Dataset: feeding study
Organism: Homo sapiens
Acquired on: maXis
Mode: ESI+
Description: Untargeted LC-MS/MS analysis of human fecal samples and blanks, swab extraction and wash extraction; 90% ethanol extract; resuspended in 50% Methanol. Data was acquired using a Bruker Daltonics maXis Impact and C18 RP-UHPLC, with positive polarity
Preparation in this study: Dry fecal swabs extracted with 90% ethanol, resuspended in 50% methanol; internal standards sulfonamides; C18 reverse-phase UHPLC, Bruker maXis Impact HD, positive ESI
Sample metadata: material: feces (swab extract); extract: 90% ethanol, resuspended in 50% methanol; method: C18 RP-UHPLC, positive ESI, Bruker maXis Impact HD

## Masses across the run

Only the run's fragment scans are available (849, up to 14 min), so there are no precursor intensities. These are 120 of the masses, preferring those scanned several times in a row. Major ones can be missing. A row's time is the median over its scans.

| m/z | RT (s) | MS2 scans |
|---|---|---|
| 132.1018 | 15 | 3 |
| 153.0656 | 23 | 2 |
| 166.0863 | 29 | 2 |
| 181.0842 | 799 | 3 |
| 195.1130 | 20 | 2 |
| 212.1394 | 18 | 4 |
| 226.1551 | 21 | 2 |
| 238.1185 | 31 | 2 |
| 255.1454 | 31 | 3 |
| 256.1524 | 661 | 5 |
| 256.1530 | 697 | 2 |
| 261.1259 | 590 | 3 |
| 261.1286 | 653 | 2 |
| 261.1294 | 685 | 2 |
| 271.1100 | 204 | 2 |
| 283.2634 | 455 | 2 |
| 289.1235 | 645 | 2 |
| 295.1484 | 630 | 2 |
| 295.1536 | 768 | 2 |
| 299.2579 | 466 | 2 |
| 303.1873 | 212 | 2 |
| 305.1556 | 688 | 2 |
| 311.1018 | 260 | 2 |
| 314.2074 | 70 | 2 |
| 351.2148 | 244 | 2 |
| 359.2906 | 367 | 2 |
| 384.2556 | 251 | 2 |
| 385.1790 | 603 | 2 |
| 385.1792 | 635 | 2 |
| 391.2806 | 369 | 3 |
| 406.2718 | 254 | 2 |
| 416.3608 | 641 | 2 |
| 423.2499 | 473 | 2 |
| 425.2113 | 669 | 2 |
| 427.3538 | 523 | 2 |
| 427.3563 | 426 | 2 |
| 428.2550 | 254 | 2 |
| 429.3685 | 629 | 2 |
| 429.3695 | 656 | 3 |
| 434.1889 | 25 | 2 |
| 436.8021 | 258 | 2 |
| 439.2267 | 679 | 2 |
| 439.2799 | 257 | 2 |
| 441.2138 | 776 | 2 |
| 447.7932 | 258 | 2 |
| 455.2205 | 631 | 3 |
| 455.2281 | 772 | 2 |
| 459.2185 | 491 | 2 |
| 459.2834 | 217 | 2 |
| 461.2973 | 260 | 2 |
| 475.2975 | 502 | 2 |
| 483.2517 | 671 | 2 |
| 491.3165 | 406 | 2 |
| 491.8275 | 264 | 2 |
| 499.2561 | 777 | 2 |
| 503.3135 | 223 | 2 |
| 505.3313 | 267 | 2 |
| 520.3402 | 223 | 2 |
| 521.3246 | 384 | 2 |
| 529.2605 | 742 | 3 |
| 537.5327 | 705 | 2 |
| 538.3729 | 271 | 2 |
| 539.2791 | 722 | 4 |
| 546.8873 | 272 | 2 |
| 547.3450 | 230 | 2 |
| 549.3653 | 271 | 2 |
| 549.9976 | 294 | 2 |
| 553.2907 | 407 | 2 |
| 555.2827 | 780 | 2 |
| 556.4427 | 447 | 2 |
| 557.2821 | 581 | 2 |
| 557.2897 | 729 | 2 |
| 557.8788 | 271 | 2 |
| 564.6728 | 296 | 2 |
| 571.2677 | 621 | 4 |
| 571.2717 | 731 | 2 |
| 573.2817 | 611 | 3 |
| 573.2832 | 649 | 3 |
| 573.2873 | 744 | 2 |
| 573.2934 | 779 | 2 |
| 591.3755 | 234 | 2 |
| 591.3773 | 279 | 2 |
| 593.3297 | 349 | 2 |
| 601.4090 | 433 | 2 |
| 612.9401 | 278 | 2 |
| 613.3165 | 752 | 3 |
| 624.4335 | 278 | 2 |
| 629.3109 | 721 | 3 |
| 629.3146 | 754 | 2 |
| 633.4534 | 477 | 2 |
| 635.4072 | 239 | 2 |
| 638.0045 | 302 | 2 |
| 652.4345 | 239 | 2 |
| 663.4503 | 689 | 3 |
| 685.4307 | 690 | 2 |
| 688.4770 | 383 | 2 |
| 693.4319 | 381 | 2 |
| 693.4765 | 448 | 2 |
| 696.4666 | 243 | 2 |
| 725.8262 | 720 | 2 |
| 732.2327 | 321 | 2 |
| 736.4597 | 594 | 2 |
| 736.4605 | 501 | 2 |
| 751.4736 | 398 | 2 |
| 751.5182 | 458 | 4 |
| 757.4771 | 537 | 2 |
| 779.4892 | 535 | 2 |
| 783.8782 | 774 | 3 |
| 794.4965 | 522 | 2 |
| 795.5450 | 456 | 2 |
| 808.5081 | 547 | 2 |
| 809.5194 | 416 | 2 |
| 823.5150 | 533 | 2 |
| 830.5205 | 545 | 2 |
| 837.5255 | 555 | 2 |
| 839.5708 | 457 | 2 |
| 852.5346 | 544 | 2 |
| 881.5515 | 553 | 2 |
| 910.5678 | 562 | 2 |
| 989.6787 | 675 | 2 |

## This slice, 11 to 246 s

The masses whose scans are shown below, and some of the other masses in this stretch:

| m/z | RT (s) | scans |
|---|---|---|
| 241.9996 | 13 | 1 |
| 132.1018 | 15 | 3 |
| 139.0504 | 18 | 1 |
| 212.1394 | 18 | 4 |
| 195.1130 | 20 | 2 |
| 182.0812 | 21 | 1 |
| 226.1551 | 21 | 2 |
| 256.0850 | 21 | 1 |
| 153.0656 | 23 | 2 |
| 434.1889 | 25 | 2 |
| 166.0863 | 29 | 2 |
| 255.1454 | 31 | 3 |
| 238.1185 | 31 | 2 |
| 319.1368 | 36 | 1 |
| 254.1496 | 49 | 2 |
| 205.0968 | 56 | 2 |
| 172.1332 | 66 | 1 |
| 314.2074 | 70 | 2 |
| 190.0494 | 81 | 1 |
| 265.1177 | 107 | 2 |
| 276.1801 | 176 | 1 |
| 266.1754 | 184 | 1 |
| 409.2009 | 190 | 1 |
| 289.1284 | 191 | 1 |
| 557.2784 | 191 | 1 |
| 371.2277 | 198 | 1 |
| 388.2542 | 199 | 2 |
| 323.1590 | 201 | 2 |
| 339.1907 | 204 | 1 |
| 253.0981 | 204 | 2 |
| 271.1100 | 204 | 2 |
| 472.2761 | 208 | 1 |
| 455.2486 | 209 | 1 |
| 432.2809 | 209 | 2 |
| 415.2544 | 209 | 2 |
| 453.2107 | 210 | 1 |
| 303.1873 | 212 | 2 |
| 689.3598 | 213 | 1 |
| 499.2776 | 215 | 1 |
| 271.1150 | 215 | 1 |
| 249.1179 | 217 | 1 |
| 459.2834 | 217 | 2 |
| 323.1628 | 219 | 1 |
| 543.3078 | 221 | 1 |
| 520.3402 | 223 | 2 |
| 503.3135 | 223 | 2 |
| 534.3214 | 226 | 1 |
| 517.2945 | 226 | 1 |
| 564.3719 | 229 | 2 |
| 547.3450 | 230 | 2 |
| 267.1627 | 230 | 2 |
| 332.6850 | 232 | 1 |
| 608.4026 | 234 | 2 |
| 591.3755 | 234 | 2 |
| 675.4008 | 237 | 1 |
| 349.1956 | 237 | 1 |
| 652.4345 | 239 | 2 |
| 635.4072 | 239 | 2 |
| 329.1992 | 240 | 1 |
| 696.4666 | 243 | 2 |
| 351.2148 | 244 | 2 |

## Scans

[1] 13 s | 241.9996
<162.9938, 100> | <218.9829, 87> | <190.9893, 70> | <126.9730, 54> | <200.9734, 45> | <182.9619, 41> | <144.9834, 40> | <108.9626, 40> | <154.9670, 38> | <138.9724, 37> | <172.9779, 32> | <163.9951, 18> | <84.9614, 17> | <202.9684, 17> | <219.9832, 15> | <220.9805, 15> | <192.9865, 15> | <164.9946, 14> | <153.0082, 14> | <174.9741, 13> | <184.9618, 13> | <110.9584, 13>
Likely inorganic or metal-containing ion. (p = 0.80)

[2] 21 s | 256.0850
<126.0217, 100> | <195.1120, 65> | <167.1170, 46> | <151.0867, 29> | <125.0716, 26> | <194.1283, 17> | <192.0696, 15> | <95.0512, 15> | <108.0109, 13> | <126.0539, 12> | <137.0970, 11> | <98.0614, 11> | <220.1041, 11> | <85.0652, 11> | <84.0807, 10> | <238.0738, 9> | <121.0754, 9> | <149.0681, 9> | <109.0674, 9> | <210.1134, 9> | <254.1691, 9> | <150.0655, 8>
Precursor loses CH2O2 + H2O to 192.0696. By mass alone: 98.0614 C5H8NO+, 84.0807 C5H10N+. Tentative formulas, best first: C11H15ClN3O2+ 0.44.

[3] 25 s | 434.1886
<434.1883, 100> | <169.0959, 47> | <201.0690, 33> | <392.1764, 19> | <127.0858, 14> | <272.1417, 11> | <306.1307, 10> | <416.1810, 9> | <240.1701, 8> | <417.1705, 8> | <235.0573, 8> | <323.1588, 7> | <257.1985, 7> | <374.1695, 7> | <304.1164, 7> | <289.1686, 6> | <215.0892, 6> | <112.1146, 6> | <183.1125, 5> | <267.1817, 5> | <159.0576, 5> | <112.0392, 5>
Likely formula C17H31N5O4S2 ([M+H]+, ion C17H32N5O4S2+). A better scan would help confirm this. (p = 0.81).
Peak assignments:
  434.1883: precursor
  416.1810: C17H30N5O3S2+
  392.1764: C15H30N5O3S2+
  374.1695: C15H28N5O2S2+
  323.1588: C12H27N4O2S2+
  306.1307: C12H24N3O2S2+
  304.1164: C12H22N3O2S2+
  289.1686: C12H25N4O2S+
  257.1985: C12H25N4O2+
  240.1701: C12H22N3O2+
  215.0892: C14H15S+
  183.1125: C9H15N2O2+
  169.0959: C8H13N2O2+
  159.0576: C6H11N2OS+
  127.0858: C6H11N2O+
  112.0392: C5H6NO2+

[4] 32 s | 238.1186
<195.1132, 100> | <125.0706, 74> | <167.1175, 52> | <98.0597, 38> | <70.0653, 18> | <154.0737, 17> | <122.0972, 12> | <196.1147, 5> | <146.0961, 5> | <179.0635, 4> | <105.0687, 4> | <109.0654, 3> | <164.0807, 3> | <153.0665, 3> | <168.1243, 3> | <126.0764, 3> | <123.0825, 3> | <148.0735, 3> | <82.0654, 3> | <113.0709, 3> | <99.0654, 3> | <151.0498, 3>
Ion formula probably C11H16N3O3+. (p = 0.68).
Peak assignments:
  195.1132: C10H15N2O2+
  167.1175: C9H15N2O+
  146.0961: C10H12N+
  125.0706: C6H9N2O+
  122.0972: C8H12N+
  98.0597: C5H8NO+
  70.0653: C4H8N+

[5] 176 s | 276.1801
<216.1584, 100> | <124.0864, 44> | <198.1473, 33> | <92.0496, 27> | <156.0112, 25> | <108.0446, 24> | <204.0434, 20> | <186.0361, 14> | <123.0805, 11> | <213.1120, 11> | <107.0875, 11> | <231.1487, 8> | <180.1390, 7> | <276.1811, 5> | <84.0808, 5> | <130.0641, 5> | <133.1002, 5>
Precursor loses C2H4O2 to 216.1584. Tentative formulas, best first: C13H26NO5+ 0.69. Under C13H26NO5+: fragments: 216.1584 C11H22NO3+, 213.1120 C11H17O4+, 198.1473 C11H20NO2+, 180.1390 C11H18NO+, 133.1002 C10H13+, 130.0641 C9H8N+, 123.0805 C8H11O+, 108.0446 C6H6NO+, 92.0496 C6H6N+, 84.0808 C5H10N+.

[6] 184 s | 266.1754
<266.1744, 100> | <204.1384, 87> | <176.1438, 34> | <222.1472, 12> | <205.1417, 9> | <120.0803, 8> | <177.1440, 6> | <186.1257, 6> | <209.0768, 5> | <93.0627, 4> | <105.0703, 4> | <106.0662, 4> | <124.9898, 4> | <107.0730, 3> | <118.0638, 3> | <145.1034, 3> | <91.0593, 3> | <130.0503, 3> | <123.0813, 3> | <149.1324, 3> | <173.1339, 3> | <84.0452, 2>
Ion formula probably C15H24NO3+. (p = 0.69).
Peak assignments:
  266.1744: precursor
  222.1472: C13H20NO2+
  204.1384: C13H18NO+
  186.1257: C13H16N+
  176.1438: C12H18N+
  120.0803: C8H10N+
  106.0662: C7H8N+
  105.0703: C8H9+

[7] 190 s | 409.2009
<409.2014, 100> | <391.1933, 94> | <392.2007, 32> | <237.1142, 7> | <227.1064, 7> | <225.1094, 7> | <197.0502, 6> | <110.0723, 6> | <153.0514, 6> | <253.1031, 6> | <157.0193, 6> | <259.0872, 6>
Tentative formulas, best first: C23H26FN4O2+ 0.45.

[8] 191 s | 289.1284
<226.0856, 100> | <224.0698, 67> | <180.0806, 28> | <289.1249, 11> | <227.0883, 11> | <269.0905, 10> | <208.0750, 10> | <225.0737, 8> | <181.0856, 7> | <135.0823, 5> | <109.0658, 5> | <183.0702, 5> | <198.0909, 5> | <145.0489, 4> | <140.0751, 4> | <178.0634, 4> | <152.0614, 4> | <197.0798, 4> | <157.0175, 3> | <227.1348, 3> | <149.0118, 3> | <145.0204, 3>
Tentative formulas, best first: C14H17N4O3+ 0.16.

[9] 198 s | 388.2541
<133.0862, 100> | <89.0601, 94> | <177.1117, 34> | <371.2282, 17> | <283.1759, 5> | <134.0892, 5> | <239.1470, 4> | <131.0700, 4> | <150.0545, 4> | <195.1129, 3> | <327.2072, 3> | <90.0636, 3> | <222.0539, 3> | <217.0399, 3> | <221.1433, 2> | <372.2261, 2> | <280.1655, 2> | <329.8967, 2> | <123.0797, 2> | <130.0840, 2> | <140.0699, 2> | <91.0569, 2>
[M+NH4]+ of C16H34O9, probably Octaethylene glycol, OCCOCCOCCOCCOCCOCCOCCOCCO. (p = 0.89).
Peak assignments:
  371.2282: C16H35O9+
  283.1759: C12H27O7+
  177.1117: C8H17O4+
  133.0862: C6H13O3+
  89.0601: C4H9O2+
Ranked candidates for C16H34O9 [M+NH4]+:
  Octaethylene glycol, OCCOCCOCCOCCOCCOCCOCCOCCO: 0.89
  something else: 0.11

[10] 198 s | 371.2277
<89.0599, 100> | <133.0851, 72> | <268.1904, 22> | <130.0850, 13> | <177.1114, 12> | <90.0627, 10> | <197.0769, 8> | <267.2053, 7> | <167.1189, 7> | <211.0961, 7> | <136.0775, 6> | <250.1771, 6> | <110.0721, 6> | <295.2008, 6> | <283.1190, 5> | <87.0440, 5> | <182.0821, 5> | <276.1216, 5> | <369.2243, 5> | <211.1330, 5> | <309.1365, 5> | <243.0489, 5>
Appears at about the same time as scan 9, and together they fit one molecule, C16H34O9, as [M+NH4]+ there and [M+H]+ here. [M+H]+ of C16H34O9; best candidate, uncertain: Octaethylene glycol, OCCOCCOCCOCCOCCOCCOCCOCCO. Another ion of the same compound would help confirm this. (p = 0.52).
Peak assignments:
  177.1114: C8H17O4+
  133.0851: C6H13O3+
  89.0599: C4H9O2+
  87.0440: C4H7O2+

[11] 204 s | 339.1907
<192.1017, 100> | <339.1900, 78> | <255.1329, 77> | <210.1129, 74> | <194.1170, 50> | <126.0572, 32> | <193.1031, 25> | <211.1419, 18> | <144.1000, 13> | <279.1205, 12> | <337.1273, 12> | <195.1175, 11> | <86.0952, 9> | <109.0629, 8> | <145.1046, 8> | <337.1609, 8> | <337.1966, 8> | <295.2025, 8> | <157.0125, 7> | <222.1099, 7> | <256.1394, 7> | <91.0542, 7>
By mass alone: 86.0952 C5H12N+. Tentative formulas, best first: C17H27N2O5+ 0.27.

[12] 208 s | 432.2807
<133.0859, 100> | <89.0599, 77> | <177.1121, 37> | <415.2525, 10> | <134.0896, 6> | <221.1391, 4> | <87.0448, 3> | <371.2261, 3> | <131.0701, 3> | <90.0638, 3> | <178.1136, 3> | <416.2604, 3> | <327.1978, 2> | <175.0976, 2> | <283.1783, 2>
[M+NH4]+ of C18H38O10, probably Nonaethylene glycol, OCCOCCOCCOCCOCCOCCOCCOCCOCCO. (p = 0.88). Likely class: Organooxygen compounds.
Peak assignments:
  415.2525: C18H39O10+
  221.1391: C10H21O5+
  177.1121: C8H17O4+
  133.0859: C6H13O3+
  89.0599: C4H9O2+
Ranked candidates for C18H38O10 [M+NH4]+:
  Nonaethylene glycol, OCCOCCOCCOCCOCCOCCOCCOCCOCCO: 0.88
  something else: 0.12

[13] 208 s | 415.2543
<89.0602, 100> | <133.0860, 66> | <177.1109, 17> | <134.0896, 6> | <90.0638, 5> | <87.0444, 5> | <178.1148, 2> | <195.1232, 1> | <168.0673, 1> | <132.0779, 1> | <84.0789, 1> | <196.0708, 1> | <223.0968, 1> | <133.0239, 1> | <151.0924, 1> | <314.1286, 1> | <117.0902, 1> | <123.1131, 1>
Appears at about the same time as scan 12, and together they fit one molecule, C18H38O10, as [M+NH4]+ there and [M+H]+ here. Tentative: Nonaethylene glycol (C18H38O10, [M+H]+), OCCOCCOCCOCCOCCOCCOCCOCCOCCO, or a close isomer.
Peak assignments:
  195.1232: C8H19O5+
  177.1109: C8H17O4+
  133.0860: C6H13O3+
  89.0602: C4H9O2+
  87.0444: C4H7O2+

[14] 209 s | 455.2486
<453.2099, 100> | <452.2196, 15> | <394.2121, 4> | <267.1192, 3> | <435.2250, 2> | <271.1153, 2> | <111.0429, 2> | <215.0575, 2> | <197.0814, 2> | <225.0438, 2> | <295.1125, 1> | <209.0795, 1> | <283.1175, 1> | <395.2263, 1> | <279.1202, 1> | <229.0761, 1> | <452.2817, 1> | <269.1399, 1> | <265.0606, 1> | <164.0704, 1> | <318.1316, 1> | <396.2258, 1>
Composition C20H39O11+; not identified further. A better scan would help confirm this. Much of the strong signal is not assigned to this ion.

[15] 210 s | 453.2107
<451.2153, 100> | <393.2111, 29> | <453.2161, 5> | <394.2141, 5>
Elutes with scan 12, and together they fit one molecule, C18H38O10, as [M+NH4]+ there and [M+K]+ here. That would make the ion C18H38KO10+.

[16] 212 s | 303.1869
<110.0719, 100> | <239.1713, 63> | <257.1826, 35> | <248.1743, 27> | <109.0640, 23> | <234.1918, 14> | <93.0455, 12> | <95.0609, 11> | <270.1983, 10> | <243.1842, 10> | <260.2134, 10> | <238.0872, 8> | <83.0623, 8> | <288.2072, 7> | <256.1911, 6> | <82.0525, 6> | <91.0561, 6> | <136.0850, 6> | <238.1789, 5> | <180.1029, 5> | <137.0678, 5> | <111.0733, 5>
Precursor loses CH2O2 to 257.1826, CH2O2 + H2O to 239.1713. By mass alone: 95.0609 C5H7N2+.

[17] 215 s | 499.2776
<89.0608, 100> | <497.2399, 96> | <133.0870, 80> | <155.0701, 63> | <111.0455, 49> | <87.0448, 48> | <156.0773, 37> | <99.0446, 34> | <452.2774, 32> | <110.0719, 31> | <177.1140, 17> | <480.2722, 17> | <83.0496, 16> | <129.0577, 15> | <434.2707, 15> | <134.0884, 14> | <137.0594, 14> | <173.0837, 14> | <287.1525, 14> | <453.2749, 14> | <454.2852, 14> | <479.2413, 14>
Likely formula C22H42O12 ([M+H]+, ion C22H43O12+). A better scan would help confirm this. (p = 0.80).
Peak assignments:
  155.0701: C8H11O3+
  137.0594: C8H9O2+
  133.0870: C6H13O3+
  111.0455: C6H7O2+
  99.0446: C5H7O2+
  89.0608: C4H9O2+
  87.0448: C4H7O2+
  83.0496: C5H7O+
Ranked candidates for C22H42O12 [M+H]+:
  OCCOCCOCCOCCOC1COC2C(OCCOCCOCCOCCO)COC12: 0.16
  O=C(CCCCC(=O)OCCOCCOCCOCCO)OCCOCCOCCOCCO: 0.16
  something else: 0.68

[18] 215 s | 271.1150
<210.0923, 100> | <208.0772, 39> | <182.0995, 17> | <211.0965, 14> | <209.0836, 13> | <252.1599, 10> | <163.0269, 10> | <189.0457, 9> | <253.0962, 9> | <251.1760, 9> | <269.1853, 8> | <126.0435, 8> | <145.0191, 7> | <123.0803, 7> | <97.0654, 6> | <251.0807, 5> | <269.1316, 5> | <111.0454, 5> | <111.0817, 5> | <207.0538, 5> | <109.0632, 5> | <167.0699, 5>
Ion formula probably C11H20NaO6+. This spectrum alone may not be enough to confirm it. Much of the strong signal is not assigned to this ion.

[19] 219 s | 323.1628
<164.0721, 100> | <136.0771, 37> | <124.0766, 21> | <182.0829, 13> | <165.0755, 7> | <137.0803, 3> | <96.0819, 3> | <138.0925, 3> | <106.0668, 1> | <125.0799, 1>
Ion formula probably C16H23N2O5+. (p = 0.51).
Peak assignments:
  164.0721: C9H10NO2+
  136.0771: C8H10NO+
  124.0766: C7H10NO+

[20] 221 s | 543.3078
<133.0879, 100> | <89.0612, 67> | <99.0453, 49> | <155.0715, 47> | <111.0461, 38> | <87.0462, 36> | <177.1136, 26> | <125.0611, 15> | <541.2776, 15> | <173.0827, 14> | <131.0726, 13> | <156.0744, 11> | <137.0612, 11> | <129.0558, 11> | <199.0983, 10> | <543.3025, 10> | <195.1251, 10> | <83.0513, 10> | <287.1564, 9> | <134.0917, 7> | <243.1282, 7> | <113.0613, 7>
By mass alone: 125.0611 C7H9O2+, 99.0453 C5H7O2+, 89.0612 C4H9O2+. Often a marker: 89.0612 (polyethylene glycol unit); isomers are possible.

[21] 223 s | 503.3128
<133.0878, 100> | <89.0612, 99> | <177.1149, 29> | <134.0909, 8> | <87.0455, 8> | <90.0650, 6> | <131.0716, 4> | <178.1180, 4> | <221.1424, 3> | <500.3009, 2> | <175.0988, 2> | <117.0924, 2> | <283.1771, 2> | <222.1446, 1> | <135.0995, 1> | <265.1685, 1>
By mass alone: 89.0612 C4H9O2+, 87.0455 C4H7O2+. Often a marker: 89.0612 (polyethylene glycol unit); isomers are possible.

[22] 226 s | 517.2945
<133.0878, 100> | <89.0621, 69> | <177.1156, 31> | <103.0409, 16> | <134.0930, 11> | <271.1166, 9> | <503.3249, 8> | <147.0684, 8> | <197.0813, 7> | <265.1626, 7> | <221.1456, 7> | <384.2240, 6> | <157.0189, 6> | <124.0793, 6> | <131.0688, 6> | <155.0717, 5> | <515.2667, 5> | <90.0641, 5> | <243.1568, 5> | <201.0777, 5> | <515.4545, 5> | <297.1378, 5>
Ion formula probably C22H41N6O8+. This spectrum alone may not be enough to confirm it. (p = 0.61).
Peak assignments:
  384.2240: C17H30N5O5+
  297.1378: C9H21N4O7+
  201.0777: C10H9N4O+
  155.0717: C8H11O3+

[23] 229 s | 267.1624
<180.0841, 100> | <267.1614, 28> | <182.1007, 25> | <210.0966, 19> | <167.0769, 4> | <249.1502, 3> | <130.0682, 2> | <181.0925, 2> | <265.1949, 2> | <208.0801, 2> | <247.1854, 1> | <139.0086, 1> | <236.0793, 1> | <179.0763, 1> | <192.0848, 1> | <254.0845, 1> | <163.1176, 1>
Tentative formulas, best first: C13H23N4S+ 0.56. The first would be C13H22N4S as [M+H]+. Under C13H23N4S+: peaks explained: 182.1007 C10H16NS+, 180.0841 C10H14NS+.

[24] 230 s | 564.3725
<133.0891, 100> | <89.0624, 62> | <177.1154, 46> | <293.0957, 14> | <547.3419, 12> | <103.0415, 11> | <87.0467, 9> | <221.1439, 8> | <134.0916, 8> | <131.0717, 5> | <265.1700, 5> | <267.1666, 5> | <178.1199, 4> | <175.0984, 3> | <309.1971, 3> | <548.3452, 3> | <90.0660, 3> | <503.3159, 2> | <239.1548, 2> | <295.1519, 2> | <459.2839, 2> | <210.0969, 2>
Ion formula probably C28H54NO10+. This spectrum alone may not be enough to confirm it. (p = 0.64).
Peak assignments:
  547.3419: C28H51O10+
  131.0717: C6H11O3+

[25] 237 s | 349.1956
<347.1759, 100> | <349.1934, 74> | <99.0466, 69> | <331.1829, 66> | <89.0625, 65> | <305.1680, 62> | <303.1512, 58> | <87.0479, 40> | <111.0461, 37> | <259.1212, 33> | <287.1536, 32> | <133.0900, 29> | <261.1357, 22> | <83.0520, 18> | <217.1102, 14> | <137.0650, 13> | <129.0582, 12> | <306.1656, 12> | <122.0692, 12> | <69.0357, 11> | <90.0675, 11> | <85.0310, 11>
Precursor loses H2O to 331.1829, C2H6O to 303.1512.

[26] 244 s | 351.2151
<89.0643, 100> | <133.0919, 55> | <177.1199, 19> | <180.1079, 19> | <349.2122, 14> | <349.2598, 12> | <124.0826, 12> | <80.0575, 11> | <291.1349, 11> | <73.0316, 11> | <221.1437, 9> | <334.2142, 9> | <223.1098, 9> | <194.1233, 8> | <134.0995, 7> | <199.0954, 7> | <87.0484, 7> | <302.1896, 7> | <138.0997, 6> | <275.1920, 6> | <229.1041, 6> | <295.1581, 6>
Ion formula probably C20H31O5+. A better scan would help confirm this. Much of the strong signal is not assigned to this ion.

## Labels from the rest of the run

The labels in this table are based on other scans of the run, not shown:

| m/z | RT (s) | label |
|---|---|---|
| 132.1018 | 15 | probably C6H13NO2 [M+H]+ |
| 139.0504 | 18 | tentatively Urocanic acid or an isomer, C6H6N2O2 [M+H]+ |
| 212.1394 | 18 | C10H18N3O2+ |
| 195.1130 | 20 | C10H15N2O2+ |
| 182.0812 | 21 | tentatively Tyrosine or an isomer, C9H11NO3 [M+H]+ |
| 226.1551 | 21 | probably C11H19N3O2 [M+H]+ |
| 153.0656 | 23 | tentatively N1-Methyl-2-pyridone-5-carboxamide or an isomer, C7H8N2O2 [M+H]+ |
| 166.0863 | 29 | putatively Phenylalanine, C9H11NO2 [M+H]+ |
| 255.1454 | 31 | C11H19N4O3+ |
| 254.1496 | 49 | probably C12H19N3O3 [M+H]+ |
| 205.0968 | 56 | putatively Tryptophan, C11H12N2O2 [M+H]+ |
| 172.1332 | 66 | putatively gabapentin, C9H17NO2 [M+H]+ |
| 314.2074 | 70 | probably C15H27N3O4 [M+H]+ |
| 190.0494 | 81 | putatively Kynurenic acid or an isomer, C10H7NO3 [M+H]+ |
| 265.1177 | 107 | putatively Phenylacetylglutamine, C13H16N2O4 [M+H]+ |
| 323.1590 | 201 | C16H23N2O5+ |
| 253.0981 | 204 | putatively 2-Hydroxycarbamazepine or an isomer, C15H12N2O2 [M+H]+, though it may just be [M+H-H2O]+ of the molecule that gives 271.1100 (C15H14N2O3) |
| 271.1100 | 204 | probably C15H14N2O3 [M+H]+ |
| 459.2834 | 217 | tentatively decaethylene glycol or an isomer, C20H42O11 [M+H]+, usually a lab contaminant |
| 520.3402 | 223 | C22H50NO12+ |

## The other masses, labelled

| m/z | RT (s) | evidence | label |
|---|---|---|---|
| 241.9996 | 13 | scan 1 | probably an inorganic or metal-containing ion |
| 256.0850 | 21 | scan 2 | unassigned |
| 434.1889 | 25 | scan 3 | probably C17H31N5O4S2 [M+H]+ |
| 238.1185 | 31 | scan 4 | tentatively C11H16N3O3+ |
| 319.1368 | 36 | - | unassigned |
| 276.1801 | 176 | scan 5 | unassigned |
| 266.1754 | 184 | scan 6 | tentatively C15H24NO3+ |
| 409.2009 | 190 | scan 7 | unassigned |
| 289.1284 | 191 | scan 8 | unassigned |
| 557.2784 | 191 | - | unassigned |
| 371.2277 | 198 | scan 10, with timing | probably [M+H]+ of the molecule that gives 388.2542 (likely Octaethylene glycol), usually a lab contaminant |
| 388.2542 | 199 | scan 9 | likely Octaethylene glycol, C16H34O9 [M+NH4]+, usually a lab contaminant |
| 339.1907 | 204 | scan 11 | unassigned |
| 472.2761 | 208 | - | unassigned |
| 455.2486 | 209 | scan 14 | probably C20H39O11+ (the spectrum may be mixed) |
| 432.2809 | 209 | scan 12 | likely Nonaethylene glycol, C18H38O10 [M+NH4]+, usually a lab contaminant |
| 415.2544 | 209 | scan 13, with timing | probably [M+H]+ of the molecule that gives 432.2809 (likely Nonaethylene glycol), usually a lab contaminant |
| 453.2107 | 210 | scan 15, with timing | probably [M+K]+ of the molecule that gives 432.2809 (likely Nonaethylene glycol), usually a lab contaminant |
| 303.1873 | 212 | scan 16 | unassigned |
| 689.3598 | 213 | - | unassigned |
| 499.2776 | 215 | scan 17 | probably C22H42O12 [M+H]+ |
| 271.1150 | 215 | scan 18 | tentatively C11H20NaO6+ (the spectrum may be mixed) |
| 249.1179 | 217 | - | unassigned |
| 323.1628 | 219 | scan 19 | tentatively C16H23N2O5+ |
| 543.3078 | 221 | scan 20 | unassigned |
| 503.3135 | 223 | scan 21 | unassigned |
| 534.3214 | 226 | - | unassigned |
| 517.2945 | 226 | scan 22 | tentatively C22H41N6O8+ |
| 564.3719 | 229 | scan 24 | tentatively C28H54NO10+ |
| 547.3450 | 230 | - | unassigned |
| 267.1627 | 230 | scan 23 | unassigned |
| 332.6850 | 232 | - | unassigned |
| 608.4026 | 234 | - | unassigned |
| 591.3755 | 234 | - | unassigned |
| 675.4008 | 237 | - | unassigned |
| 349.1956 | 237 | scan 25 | unassigned |
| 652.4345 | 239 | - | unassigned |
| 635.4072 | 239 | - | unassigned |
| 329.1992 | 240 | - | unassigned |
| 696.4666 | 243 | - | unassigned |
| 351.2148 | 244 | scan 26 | tentatively C20H31O5+ (the spectrum may be mixed) |

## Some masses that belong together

- At 199 s, 2 masses probably come from one molecule, likely Octaethylene glycol (C16H34O9), usually a lab contaminant: 388.2542 [M+NH4]+ and 371.2277 [M+H]+.
- At 209 s, 3 masses probably come from one molecule, likely Nonaethylene glycol (C18H38O10), usually a lab contaminant: 432.2809 [M+NH4]+, 415.2544 [M+H]+ and 453.2107 [M+K]+.